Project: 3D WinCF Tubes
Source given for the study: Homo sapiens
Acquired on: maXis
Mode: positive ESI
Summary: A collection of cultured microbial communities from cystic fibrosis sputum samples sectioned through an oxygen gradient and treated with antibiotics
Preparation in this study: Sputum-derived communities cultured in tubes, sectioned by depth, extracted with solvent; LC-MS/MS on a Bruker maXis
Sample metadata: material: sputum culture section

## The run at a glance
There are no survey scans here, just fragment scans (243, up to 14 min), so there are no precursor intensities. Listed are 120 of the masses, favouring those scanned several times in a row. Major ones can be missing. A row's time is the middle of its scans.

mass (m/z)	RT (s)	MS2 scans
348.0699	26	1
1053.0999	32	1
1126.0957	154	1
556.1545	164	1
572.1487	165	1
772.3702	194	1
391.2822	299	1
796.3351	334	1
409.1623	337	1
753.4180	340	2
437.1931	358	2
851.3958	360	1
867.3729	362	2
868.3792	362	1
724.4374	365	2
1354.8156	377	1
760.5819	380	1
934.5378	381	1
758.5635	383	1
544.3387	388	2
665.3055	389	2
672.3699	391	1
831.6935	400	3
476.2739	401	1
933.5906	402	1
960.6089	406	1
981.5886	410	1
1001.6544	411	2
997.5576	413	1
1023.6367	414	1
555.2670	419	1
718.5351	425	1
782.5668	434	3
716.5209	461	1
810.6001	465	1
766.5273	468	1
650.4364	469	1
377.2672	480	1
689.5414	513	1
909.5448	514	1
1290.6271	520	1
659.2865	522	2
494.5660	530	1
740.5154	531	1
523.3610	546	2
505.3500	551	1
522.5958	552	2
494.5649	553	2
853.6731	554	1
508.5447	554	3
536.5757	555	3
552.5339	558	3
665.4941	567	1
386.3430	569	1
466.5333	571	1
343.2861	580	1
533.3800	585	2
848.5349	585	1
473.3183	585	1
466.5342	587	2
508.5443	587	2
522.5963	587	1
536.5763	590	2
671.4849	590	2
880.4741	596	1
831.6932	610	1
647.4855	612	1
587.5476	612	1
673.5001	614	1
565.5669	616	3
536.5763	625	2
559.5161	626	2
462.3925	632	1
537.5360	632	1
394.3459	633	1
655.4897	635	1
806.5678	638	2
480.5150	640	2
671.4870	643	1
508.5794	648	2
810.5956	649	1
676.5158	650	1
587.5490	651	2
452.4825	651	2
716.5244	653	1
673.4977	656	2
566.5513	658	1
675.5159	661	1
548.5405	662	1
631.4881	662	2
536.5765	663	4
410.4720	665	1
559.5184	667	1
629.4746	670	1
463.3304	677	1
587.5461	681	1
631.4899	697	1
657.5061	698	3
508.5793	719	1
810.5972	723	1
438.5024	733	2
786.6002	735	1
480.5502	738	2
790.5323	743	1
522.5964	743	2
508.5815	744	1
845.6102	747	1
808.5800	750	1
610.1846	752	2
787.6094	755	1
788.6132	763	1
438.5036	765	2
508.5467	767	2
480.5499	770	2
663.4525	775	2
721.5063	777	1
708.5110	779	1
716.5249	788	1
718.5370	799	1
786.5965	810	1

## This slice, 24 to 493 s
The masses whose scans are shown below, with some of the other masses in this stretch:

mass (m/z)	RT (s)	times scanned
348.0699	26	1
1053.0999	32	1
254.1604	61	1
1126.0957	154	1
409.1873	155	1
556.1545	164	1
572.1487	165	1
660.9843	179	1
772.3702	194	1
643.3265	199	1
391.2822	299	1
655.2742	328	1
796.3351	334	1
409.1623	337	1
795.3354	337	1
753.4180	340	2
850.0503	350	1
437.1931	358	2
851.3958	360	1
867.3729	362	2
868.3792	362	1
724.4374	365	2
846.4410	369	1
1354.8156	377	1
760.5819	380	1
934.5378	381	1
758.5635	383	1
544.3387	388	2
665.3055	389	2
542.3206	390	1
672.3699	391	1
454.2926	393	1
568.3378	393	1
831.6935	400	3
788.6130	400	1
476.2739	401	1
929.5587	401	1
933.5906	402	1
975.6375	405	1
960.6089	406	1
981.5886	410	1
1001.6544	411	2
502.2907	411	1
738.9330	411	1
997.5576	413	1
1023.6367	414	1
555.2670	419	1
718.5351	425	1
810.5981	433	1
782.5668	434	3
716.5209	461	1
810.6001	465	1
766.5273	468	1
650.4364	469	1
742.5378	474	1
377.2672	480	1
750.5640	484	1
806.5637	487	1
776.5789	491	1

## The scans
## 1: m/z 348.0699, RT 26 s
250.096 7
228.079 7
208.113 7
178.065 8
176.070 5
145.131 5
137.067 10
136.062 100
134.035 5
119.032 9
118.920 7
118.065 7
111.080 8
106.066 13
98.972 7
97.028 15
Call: Likely adenosine 5'-monophosphate, Nc1ncnc2c1ncn2C1OC(COP(=O)(O)O)C(O)C1O (C10H14N5O7P, [M+H]+). Likely class: Purine nucleotides.
Structure candidates for C10H14N5O7P [M+H]+, most likely first:
  81% adenosine 5'-monophosphate, Nc1ncnc2c1ncn2C1OC(COP(=O)(O)O)C(O)C1O
  19% something else
Assigned peaks:
  m/z 97.028 C5H5O2+
  m/z 106.066 C7H8N+
  m/z 118.065 C8H8N+

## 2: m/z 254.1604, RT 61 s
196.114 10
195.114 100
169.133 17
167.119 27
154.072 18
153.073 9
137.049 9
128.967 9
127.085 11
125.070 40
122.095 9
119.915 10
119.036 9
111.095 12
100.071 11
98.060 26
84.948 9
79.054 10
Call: Tentatively Verpacamide A, NC(N)=NCCCC1NC(=O)C2CCCN2C1=O or a related isomer (C11H19N5O2, [M+H]+). Likely class: Carboxylic acids and derivatives.
Assigned peaks:
  m/z 79.054 C6H7+
  m/z 98.060 C5H8NO+
  m/z 122.095 C8H12N+
  m/z 125.070 C6H9N2O+
  m/z 154.072 C5H8N5O+
  m/z 169.133 C9H17N2O+
  m/z 195.114 C10H15N2O2+

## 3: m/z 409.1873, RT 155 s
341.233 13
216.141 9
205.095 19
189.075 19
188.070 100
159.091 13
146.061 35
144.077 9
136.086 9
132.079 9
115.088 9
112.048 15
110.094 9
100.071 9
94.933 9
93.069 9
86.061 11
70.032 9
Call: Likely formula C22H24N4O4 ([M+H]+, ion C22H25N4O4+).
Assigned peaks:
  m/z 86.061 C4H8NO+
  m/z 93.069 C7H9+
  m/z 136.086 C7H10N3+
  m/z 144.077 C5H10N3O2+
  m/z 146.061 C9H8NO+
  m/z 159.091 C10H11N2+
  m/z 188.070 C11H10NO2+
  m/z 205.095 C11H13N2O2+

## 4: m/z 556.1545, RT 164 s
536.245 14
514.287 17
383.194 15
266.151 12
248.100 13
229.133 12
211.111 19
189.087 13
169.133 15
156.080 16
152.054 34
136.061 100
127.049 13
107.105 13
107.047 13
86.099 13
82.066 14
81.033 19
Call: Ion formula probably C20H27N7O10P+.
Structure candidates for C20H26N7O10P [M+H]+, most likely first:
  38% Cc1cn(C2CC(OP(=O)(O)OCC3OC(n4cnc5c(N)ncnc54)CC3O)C(CO)O2)c(=O)[nH]c1=O
  6% Cc1cn(C2CC(O)C(COP(=O)(O)OC3CC(n4cnc5c(N)ncnc54)OC3CO)O2)c(=O)[nH]c1=O
  3% Cc1cn(C2CC(O)C(COP(=O)(O)OC3CC(n4cnc5cnc(N)nc54)OC3CO)O2)c(=O)[nH]c1=O
  53% something else
Assigned peaks:
  m/z 81.033 C5H5O+
  m/z 82.066 C5H8N+
  m/z 127.049 C5H7N2O2+
  m/z 152.054 C4H10NO5+
  m/z 156.080 C11H10N+
  m/z 383.194 C17H27N4O6+

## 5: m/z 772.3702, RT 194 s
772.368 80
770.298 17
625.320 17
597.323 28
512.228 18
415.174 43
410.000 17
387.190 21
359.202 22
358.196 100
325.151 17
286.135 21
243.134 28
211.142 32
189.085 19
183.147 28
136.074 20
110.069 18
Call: Likely formula C33H53N7O14 ([M+H]+, ion C33H54N7O14+). This scan alone may not settle the call.
Assigned peaks:
  m/z 136.074 C8H10NO+
  m/z 189.085 C7H13N2O4+
  m/z 772.368 precursor

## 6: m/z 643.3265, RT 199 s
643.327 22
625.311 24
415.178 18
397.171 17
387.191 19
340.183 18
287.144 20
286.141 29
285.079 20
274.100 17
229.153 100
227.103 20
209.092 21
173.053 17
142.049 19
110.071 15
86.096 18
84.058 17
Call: Ion formula probably C28H47N6O11+. This scan alone may not settle the call.
Assigned peaks:
  m/z 86.096 C5H12N+
  m/z 110.071 C5H8N3+
  m/z 142.049 C6H8NO3+
  m/z 209.092 C10H13N2O3+
  m/z 229.153 C11H21N2O3+
  m/z 625.311 C28H45N6O10+
  m/z 643.327 precursor

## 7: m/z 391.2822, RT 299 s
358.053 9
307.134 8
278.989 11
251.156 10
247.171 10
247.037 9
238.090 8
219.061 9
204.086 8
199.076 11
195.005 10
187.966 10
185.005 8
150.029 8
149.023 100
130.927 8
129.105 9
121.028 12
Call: Ion formula probably C24H39O4+. Likely class: Benzene and substituted derivatives.
Assigned peaks:
  m/z 121.028 C7H5O2+
  m/z 149.023 C8H5O3+
  m/z 199.076 C13H11O2+

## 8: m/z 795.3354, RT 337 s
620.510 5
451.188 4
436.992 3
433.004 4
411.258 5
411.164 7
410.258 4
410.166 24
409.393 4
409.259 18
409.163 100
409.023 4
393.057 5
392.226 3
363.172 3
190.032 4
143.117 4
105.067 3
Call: Ion formula probably C44H52NaO12+. This ion alone may not settle the call.
Assigned peaks:
  m/z 409.259 C23H37O6+
  m/z 411.258 C19H39O9+

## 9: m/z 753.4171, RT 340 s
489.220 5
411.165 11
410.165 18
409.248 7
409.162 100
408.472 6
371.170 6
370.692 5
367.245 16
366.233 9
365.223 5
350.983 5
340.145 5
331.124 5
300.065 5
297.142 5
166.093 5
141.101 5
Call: No confident formula. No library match.

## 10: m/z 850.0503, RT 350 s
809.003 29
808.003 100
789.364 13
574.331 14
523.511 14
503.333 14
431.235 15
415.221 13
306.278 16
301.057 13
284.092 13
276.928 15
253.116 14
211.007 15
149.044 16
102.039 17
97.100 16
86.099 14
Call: Precursor loses C3H6 to 808.003. Small ions: 97.100 C7H13+. No confident formula. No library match.

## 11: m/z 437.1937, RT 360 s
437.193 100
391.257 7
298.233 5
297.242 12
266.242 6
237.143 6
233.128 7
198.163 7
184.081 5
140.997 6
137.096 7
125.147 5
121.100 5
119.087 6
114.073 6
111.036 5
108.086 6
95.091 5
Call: Ion formula probably C24H30NaO6+. This scan alone may not settle the call.

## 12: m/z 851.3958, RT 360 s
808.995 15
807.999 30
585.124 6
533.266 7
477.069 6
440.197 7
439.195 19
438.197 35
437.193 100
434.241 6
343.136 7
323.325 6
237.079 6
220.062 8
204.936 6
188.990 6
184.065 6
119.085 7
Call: Ion formula probably C48H60NaO12+. This scan alone may not settle the call.
Assigned peaks:
  m/z 119.085 C9H11+

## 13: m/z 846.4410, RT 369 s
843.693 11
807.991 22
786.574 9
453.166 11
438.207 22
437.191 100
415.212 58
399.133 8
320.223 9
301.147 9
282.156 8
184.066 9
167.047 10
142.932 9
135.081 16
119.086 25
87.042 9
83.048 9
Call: Ion formula probably C48H64NO12+. This ion alone may not settle the call.
Assigned peaks:
  m/z 83.048 C5H7O+
  m/z 87.042 C4H7O2+
  m/z 119.086 C9H11+
  m/z 167.047 C12H7O+
  m/z 282.156 C11H24NO7+
  m/z 301.147 C11H25O9+
  m/z 320.223 C19H30NO3+
  m/z 399.133 C29H19O2+
  m/z 415.212 C24H31O6+

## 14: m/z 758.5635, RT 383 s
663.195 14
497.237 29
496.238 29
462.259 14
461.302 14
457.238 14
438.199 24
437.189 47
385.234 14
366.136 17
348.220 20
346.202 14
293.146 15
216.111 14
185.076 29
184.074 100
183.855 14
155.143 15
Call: A weak lead: PC 34:2, C42H80NO8P, [M+H]+. Much of the strong signal is not assigned to this ion.

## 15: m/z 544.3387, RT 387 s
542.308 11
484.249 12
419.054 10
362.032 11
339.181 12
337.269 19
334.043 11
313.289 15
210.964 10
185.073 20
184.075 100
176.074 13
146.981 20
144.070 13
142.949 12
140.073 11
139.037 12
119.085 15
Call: Ion formula probably C28H51NO7P+. Likely class: Glycerophospholipids.
Assigned peaks:
  m/z 119.085 C9H11+
  m/z 139.037 C7H7O3+
  m/z 313.289 C23H37+

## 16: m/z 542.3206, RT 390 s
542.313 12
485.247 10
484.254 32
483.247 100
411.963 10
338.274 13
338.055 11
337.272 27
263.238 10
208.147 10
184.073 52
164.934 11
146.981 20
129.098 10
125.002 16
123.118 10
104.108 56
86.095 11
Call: Likely the lipid LPC 20:5 (C28H48NO7P, [M+H]+).
Assigned peaks:
  m/z 104.108 C5H14NO+
  m/z 123.118 C9H15+
  m/z 263.238 C18H31O+
  m/z 337.272 C21H37O3+
  m/z 483.247 C25H40O7P+

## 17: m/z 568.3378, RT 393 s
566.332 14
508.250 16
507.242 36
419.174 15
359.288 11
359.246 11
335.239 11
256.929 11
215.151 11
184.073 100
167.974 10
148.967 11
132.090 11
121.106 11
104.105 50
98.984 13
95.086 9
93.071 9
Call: Likely the lipid LPC 22:6 (C30H50NO7P, [M+H]+).
Assigned peaks:
  m/z 93.071 C7H9+
  m/z 95.086 C7H11+
  m/z 98.984 H4O4P+
  m/z 104.105 C5H14NO+

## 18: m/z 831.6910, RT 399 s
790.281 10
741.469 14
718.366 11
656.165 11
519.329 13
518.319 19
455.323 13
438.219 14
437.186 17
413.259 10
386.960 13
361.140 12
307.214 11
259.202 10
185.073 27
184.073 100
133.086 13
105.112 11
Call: Ion formula probably C47H96N2O7P+. This scan alone may not settle the call.
Assigned peaks:
  m/z 259.202 C13H27N2O3+

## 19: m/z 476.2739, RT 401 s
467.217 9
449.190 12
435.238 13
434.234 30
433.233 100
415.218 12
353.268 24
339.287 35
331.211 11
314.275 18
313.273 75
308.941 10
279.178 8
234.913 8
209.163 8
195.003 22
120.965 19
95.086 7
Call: A weak lead: LPE 16:0, C21H44NO7P, [M+Na]+.
Assigned peaks:
  m/z 95.086 C7H11+
  m/z 195.003 C3H9NaO6P+
  m/z 313.273 C19H37O3+
  m/z 339.287 C19H40NaO3+
  m/z 415.218 C19H37NaO6P+
  m/z 433.233 C19H39NaO7P+

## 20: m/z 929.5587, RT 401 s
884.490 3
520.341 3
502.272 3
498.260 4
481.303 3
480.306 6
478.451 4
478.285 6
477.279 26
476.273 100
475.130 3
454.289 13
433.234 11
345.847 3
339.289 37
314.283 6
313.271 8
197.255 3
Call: Appears at about the same time as scan 19, and together they fit one molecule, C21H44NO7P, as [M+Na]+ there and [2M+Na]+ here. That would make the ion C42H88N2NaO14P2+.

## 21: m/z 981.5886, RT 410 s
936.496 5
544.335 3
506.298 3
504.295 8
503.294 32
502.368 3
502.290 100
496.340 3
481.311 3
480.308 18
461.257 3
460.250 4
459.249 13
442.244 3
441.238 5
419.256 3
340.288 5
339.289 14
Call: A weak lead: LPE 18:1, C23H46NO7P, [2M+Na]+. This ion alone may not settle the call.

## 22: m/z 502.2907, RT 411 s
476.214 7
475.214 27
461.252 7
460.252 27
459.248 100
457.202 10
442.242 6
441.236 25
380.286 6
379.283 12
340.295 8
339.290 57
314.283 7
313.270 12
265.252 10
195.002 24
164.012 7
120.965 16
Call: Comes out with scan 21, and together they fit one molecule, C23H46NO7P, as [2M+Na]+ there and [M+Na]+ here. [M+Na]+ of C23H46NO7P. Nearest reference: LPE 18:1; the fit is partial. Belongs to lysophosphatidylethanolamine.
Assigned peaks:
  m/z 195.002 C3H9NaO6P+
  m/z 339.290 C21H39O3+
  m/z 379.283 C21H40NaO4+
  m/z 441.236 C21H39NaO6P+
  m/z 459.248 C21H41NaO7P+

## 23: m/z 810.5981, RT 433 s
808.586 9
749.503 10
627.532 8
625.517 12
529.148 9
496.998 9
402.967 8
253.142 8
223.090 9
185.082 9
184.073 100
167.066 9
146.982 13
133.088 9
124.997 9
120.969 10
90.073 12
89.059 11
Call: Likely the lipid PC 38:4 (C46H84NO8P, [M+H]+).
Assigned peaks:
  m/z 120.969 C2H2O4P+
  m/z 146.982 C4H4O4P+
  m/z 253.142 C14H21O4+
  m/z 627.532 C41H71O4+

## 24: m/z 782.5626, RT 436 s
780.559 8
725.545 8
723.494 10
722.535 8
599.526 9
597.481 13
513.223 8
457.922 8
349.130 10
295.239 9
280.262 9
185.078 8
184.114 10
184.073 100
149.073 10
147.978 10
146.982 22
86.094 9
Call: Likely formula C44H80NO8P ([M+H]+, ion C44H81NO8P+). This scan alone may not settle the call.
Assigned peaks:
  m/z 147.978 C3H3NO4P+
  m/z 280.262 C18H34NO+
  m/z 723.494 C41H72O8P+
  m/z 725.545 C42H78O7P+

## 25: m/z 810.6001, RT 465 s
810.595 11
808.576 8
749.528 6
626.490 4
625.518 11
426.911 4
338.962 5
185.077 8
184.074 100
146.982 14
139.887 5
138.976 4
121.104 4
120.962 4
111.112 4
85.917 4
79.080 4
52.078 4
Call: Likely the lipid PC 38:4 (C46H84NO8P, [M+H]+).
Assigned peaks:
  m/z 626.490 C36H69NO5P+
  m/z 810.595 precursor

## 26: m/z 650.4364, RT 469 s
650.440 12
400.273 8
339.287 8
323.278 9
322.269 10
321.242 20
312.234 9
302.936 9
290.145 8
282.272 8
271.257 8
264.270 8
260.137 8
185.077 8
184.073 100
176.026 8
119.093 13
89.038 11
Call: A weak lead: PC 25:1;O, C33H64NO9P, [M+H]+. This scan alone may not settle the call.
Assigned peaks:
  m/z 89.038 C7H5+
  m/z 312.234 C21H30NO+
  m/z 321.242 C20H33O3+
  m/z 339.287 C21H39O3+
  m/z 650.440 precursor

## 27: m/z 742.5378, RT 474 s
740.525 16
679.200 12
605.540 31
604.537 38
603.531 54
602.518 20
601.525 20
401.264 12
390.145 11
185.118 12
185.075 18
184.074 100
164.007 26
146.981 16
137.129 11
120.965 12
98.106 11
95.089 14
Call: Ion formula probably C41H77NO8P+. Likely class: Glycerophospholipids.
Assigned peaks:
  m/z 185.118 C10H17O3+
  m/z 603.531 C39H71O4+

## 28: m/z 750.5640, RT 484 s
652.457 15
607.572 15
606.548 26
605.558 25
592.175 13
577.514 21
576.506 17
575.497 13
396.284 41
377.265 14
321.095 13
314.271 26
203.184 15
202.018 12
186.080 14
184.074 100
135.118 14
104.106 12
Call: Ion formula probably C40H81NO9P+. Likely class: Glycerophospholipids.
Assigned peaks:
  m/z 377.265 C23H37O4+
  m/z 396.284 C19H43NO5P+
  m/z 576.506 C33H71NO4P+
  m/z 605.558 C36H78O4P+
  m/z 652.457 C33H67NO9P+

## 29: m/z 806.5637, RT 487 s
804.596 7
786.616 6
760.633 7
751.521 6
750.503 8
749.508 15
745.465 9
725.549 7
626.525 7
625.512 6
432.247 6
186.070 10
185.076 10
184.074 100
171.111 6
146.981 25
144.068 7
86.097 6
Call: Likely the lipid PC 38:6 (C46H80NO8P, [M+H]+).
Assigned peaks:
  m/z 86.097 C5H12N+
  m/z 725.549 C42H78O7P+
  m/z 749.508 C43H74O8P+
  m/z 750.503 C42H73NO8P+
  m/z 751.521 C43H76O8P+

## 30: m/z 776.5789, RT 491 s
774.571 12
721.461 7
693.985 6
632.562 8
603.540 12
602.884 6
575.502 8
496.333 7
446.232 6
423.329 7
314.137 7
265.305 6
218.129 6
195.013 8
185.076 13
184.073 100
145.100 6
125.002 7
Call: Likely the lipid PC O-34:2;O2 (C42H82NO9P, [M+H]+).
Assigned peaks:
  m/z 145.100 C11H13+
  m/z 575.502 C37H67O4+
  m/z 632.562 C40H74NO4+

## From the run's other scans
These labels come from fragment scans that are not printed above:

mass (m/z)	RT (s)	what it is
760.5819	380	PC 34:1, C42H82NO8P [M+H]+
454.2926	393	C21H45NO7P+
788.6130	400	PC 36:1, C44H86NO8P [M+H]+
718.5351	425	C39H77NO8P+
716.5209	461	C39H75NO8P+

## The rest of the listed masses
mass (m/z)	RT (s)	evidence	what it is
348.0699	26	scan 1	likely adenosine 5'-monophosphate, C10H14N5O7P [M+H]+
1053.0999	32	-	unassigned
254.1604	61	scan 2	tentatively Verpacamide A or an isomer, C11H19N5O2 [M+H]+
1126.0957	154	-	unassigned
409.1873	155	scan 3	probably C22H24N4O4 [M+H]+
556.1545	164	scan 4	tentatively C20H27N7O10P+
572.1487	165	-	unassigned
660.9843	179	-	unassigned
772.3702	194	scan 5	probably C33H53N7O14 [M+H]+
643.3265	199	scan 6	tentatively C28H47N6O11+
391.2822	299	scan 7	tentatively C24H39O4+
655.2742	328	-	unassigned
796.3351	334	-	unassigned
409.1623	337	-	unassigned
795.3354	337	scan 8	tentatively C44H52NaO12+
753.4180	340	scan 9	unassigned
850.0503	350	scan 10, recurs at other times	unassigned (perhaps background, or a peak's tail)
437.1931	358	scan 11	tentatively C24H30NaO6+
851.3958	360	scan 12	tentatively C48H60NaO12+
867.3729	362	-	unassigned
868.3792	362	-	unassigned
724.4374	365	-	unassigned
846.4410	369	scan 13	tentatively C48H64NO12+
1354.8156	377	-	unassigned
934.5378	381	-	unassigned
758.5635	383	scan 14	tentatively PC 34:2, C42H80NO8P [M+H]+ (the spectrum may be mixed)
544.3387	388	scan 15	tentatively C28H51NO7P+
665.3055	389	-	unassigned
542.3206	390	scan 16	likely LPC 20:5, C28H48NO7P [M+H]+
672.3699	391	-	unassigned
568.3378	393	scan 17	likely LPC 22:6, C30H50NO7P [M+H]+
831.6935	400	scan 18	tentatively C47H96N2O7P+
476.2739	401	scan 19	tentatively LPE 16:0, C21H44NO7P [M+Na]+
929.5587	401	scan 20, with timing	probably [2M+Na]+ of the molecule that gives 476.2739 (tentatively LPE 16:0)
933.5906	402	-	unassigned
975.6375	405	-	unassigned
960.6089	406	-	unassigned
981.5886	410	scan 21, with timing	probably [2M+Na]+ of the molecule that gives 502.2907 (tentatively LPE 18:1 or an isomer)
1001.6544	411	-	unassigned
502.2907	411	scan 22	tentatively LPE 18:1 or an isomer, C23H46NO7P [M+Na]+
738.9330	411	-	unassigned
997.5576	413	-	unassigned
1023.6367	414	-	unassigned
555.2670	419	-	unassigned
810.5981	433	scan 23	likely PC 38:4, C46H84NO8P [M+H]+
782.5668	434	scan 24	probably C44H80NO8P [M+H]+
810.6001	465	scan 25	likely PC 38:4, C46H84NO8P [M+H]+
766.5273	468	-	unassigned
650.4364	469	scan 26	tentatively PC 25:1;O, C33H64NO9P [M+H]+
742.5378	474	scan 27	tentatively C41H77NO8P+
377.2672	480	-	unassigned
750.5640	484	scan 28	tentatively C40H81NO9P+
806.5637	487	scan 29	likely PC 38:6, C46H80NO8P [M+H]+
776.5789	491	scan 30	likely PC O-34:2;O2, C42H82NO9P [M+H]+

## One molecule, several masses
- At 401 s, 2 masses probably come from one molecule, tentatively LPE 16:0 (C21H44NO7P): 476.2739 [M+Na]+ and 929.5587 [2M+Na]+.
- At 411 s, 2 masses probably come from one molecule, tentatively LPE 18:1 or an isomer (C23H46NO7P): 502.2907 [M+Na]+ and 981.5886 [2M+Na]+.